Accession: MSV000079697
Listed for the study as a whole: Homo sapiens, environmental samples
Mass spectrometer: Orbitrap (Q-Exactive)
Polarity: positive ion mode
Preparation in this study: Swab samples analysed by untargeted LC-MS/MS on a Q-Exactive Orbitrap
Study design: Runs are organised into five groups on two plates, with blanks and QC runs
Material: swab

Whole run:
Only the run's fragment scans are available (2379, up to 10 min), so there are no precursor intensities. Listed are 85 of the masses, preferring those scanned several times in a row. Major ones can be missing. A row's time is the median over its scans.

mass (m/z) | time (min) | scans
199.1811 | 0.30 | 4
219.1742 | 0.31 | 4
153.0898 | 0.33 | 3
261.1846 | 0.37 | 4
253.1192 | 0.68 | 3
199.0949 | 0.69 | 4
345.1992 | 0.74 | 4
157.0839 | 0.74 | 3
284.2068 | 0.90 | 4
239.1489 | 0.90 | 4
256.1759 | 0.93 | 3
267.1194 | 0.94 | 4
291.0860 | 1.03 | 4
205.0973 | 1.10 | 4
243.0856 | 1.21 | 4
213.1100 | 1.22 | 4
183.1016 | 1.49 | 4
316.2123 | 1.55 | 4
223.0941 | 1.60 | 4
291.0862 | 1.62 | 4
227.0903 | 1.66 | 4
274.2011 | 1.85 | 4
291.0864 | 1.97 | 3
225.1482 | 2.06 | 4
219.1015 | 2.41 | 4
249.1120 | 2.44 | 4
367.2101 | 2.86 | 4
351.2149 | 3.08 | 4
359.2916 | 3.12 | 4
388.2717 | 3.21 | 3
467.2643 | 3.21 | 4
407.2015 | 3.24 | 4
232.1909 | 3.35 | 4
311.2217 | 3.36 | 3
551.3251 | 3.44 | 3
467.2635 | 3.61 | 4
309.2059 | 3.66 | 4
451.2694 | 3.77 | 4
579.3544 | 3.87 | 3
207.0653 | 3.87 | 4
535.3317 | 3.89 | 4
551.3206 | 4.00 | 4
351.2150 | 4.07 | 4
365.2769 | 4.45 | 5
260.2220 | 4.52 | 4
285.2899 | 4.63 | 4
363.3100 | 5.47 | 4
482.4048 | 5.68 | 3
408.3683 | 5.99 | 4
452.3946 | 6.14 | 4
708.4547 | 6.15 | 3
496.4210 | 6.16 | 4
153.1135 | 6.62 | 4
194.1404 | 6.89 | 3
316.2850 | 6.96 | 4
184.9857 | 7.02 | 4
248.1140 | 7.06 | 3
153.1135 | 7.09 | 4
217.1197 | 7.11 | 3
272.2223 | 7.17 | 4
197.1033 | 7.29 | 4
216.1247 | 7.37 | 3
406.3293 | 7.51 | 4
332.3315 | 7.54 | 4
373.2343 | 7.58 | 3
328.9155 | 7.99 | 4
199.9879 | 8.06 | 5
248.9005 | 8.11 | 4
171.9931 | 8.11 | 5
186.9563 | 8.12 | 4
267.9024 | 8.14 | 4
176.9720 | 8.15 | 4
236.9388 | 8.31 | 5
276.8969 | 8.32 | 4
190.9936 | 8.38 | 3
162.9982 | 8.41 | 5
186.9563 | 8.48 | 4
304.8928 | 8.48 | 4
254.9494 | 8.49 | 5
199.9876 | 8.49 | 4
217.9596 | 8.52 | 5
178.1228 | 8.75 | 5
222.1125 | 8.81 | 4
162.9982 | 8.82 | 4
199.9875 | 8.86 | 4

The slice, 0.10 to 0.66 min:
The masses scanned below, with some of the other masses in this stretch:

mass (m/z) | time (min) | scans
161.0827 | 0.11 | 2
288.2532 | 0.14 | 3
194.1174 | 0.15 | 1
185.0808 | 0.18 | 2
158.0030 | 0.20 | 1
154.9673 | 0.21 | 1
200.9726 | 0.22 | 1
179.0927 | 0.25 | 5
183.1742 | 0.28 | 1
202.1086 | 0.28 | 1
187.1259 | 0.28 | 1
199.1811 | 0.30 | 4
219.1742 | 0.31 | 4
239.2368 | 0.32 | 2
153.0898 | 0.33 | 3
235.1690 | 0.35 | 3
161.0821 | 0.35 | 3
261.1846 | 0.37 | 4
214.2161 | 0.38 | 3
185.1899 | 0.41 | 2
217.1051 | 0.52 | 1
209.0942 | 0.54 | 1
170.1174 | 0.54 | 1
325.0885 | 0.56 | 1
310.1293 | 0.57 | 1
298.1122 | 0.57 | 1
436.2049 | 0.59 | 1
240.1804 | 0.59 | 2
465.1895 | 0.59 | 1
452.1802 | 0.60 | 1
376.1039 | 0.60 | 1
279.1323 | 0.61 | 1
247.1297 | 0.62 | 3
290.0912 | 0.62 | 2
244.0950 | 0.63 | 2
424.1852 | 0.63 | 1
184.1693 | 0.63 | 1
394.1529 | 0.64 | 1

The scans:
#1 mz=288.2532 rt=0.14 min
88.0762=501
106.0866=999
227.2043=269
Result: Lauryl diethanolamide, CCCCCCCCCCCC(=O)N(CCO)CCO or a close isomer (C16H33NO3, [M+H]+). Estimated probability 0.99. Likely class: Fatty Acyls.
Structure candidates for C16H33NO3 [M+H]+, most likely first: Lauryl diethanolamide, CCCCCCCCCCCC(=O)N(CCO)CCO 16%; other 84%
Peaks: 88.0762: C4H10NO+; 106.0866: C4H12NO2+ (C12H22O lost)

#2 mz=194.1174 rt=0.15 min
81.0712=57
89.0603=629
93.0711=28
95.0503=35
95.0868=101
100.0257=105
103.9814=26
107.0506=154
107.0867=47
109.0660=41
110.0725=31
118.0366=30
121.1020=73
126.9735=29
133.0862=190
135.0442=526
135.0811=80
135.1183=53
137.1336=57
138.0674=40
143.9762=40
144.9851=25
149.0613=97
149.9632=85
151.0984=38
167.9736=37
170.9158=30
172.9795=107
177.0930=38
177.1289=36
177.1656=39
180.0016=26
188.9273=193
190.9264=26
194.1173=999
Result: The ion is C11H16NO2+. Estimated probability 0.99.
Peaks: 121.1020: C9H13+ (C2H3NO2 lost); 135.0442: C8H7O2+ (C3H9N lost); 135.0811: C9H11O+ (C2H5NO lost); 194.1173: C11H16NO2+ precursor

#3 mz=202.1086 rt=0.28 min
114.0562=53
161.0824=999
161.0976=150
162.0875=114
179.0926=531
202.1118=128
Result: The ion is C10H12N5+. Estimated probability 0.99.
Peaks: 161.0824: C8H9N4+ (C2H3N lost)

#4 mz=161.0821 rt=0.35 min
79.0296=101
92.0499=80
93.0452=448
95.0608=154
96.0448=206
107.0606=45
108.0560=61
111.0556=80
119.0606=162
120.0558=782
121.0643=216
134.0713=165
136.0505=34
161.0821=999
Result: The ion is C8H9N4+. Estimated probability 0.97.
Peaks: 79.0296: C4H3N2+ (C4H6N2 lost); 92.0499: C6H6N+ (C2H3N3 lost); 93.0452: C5H5N2+ (C3H4N2 lost); 95.0608: C5H7N2+ (C3H2N2 lost); 107.0606: C6H7N2+ (C2H2N2 lost); 108.0560: C5H6N3+ (C3H3N lost); 119.0606: C7H7N2+ (CH2N2 lost); 120.0558: C6H6N3+ (C2H3N lost); 121.0643: C6H7N3+•; 134.0713: C7H8N3+ (HCN lost); 161.0821: C8H9N4+ precursor

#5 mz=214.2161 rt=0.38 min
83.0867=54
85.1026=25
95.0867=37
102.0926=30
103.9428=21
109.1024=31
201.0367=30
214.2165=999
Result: Tentative composition C13H28NO+. A better scan would help confirm this.

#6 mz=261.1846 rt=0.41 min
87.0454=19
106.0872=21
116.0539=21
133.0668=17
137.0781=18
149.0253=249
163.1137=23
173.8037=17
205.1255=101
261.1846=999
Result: Tentative composition C17H25O2+. A better scan would help confirm this.

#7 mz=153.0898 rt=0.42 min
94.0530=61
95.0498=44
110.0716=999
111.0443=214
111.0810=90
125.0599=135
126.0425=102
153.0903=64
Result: Likely formula C9H12O2 ([M+H]+, ion C9H13O2+).

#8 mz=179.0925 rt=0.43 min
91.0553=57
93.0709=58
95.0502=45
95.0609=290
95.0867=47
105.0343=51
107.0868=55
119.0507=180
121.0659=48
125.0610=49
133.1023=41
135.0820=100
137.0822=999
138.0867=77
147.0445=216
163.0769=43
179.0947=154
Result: Tentative composition C8H11N4O+. A better scan would help confirm this. Estimated probability 0.78.
Peaks: 95.0502: C6H7O+ (C2H4N4 lost); 95.0609: C5H7N2+ (C3H4N2O lost); 137.0822: C6H9N4+ (C2H2O lost); 179.0947: C8H11N4O+ precursor

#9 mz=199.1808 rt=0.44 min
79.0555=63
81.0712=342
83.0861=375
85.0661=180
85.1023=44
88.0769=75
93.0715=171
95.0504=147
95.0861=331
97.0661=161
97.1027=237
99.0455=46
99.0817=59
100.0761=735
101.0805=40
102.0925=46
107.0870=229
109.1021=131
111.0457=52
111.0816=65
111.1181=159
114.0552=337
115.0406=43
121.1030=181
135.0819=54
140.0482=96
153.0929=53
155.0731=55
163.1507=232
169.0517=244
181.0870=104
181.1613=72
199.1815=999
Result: Tentative composition C11H23N2O+. This ion alone may not settle the call.

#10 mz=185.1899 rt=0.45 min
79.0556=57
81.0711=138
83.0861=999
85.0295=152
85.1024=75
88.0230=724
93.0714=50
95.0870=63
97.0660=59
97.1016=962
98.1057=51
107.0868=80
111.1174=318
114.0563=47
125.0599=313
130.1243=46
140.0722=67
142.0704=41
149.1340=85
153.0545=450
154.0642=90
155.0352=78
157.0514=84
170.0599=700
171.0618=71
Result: Likely formula C12H24O ([M+H]+, ion C12H25O+).

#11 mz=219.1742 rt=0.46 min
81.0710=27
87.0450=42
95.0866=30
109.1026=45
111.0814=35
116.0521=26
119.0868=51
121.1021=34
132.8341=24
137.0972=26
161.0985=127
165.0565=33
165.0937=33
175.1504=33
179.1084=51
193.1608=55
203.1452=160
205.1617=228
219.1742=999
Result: Tentative composition C15H23O+.

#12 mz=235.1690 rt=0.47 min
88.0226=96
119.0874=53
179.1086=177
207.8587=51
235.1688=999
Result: Tentative composition C15H23O2+.

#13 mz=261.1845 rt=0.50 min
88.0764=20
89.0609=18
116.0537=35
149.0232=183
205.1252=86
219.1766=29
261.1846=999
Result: Tentative composition C17H25O2+. The call may need more than this one scan.

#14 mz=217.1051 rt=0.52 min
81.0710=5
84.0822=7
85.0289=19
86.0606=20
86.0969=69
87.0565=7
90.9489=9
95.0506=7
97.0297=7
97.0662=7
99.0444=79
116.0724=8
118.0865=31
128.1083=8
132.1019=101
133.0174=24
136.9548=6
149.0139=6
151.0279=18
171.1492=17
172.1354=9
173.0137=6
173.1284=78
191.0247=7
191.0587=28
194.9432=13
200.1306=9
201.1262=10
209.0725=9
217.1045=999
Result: Low-mass fragments fit 86.0969 C5H12N+, 86.0606 C4H8NO+.

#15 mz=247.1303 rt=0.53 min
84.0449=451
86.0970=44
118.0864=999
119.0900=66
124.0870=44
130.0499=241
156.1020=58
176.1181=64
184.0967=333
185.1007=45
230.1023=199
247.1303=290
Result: Likely gamma-glutamylvaline, CC(C)C(NC(=O)CCC(N)C(=O)O)C(=O)O (C10H18N2O5, [M+H]+). Estimated probability 0.70. Likely class: Carboxylic acids and derivatives.
Structure candidates for C10H18N2O5 [M+H]+, most likely first: gamma-glutamylvaline, CC(C)C(NC(=O)CCC(N)C(=O)O)C(=O)O 70%; 2-amino-5-[[(1S)-1-carboxybutyl]amino]-5-oxopentanoic acid, CCCC(NC(=O)CCC(N)C(=O)O)C(=O)O 8%; other 22%
Peaks: 84.0449: C4H6NO+ (C6H13NO4 lost); 86.0970: C5H12N+ (C5H7NO5 lost); 118.0864: C5H12NO2+ (piece *NC(C(=O)O)C(C)C); 130.0499: C5H8NO3+ (piece *C(=O)CCC(N)C(=O)O); 156.1020: C8H14NO2+ (C2H5NO3 lost); 184.0967: C9H14NO3+ (CH5NO2 lost); 230.1023: C10H16NO5+ (NH3 lost); 247.1303: C10H19N2O5+ precursor

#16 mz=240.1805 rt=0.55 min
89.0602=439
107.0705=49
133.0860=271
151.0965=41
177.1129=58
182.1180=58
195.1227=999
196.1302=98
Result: Likely 3,6,9,12-Tetraoxatetradecan-1-ol, CCOCCOCCOCCOCCO (C10H22O5, [M+NH4]+). Estimated probability 0.72.
Structure candidates for C10H22O5 [M+NH4]+, most likely first: 3,6,9,12-Tetraoxatetradecan-1-ol, CCOCCOCCOCCOCCO 72%; other 28%
Peaks: 89.0602: C4H9O2+; 107.0705: C4H11O3+ (piece *OCCOCCO); 151.0965: C6H15O4+ (piece *OCCOCCOCCO); 177.1129: C8H17O4+; 195.1227: C8H19O5+ (C2H7N lost)

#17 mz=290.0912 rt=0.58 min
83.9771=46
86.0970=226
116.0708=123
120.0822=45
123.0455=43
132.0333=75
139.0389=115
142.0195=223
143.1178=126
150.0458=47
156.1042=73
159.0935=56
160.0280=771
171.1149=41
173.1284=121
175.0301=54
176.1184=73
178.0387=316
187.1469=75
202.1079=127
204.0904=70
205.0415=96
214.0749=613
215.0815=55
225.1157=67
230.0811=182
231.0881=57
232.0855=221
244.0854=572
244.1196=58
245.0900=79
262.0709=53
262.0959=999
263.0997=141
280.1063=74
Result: Reads as metal adduct ion. Estimated probability 0.57.

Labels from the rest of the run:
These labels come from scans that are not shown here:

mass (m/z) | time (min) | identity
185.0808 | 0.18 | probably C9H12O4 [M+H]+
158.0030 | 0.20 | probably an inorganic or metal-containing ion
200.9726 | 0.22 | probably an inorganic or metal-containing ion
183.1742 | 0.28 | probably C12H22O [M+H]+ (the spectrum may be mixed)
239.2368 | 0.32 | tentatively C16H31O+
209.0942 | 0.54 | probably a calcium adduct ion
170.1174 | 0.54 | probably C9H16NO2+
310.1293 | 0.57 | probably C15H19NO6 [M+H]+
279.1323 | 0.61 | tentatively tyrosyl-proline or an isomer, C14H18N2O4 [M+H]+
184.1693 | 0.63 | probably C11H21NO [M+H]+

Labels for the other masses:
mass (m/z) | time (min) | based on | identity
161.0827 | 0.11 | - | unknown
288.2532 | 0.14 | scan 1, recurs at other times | Lauryl diethanolamide or an isomer, C16H33NO3 [M+H]+, usually a lab contaminant (perhaps background, or a peak's tail)
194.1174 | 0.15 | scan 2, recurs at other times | C11H16NO2+ (perhaps background, or a peak's tail)
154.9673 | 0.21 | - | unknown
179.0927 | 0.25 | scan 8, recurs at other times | tentatively C8H11N4O+ (perhaps background, or a peak's tail)
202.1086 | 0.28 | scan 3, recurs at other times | C10H12N5+ (perhaps background, or a peak's tail)
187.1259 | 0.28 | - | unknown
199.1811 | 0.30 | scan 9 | tentatively C11H23N2O+
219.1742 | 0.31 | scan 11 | tentatively C15H23O+
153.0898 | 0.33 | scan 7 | probably C9H12O2 [M+H]+
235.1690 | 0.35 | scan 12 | tentatively C15H23O2+
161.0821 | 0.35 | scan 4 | C8H9N4+
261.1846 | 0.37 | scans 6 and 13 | tentatively C17H25O2+
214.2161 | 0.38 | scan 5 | tentatively C13H28NO+
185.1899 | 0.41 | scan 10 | probably C12H24O [M+H]+
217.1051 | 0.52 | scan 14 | unknown
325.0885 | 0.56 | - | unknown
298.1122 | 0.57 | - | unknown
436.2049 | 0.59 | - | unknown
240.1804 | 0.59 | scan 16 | likely 3,6,9,12-Tetraoxatetradecan-1-ol, C10H22O5 [M+NH4]+, usually a lab contaminant
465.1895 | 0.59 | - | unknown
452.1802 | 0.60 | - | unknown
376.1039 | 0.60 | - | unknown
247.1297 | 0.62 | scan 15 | likely gamma-glutamylvaline, C10H18N2O5 [M+H]+
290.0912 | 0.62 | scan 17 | probably a metal adduct ion
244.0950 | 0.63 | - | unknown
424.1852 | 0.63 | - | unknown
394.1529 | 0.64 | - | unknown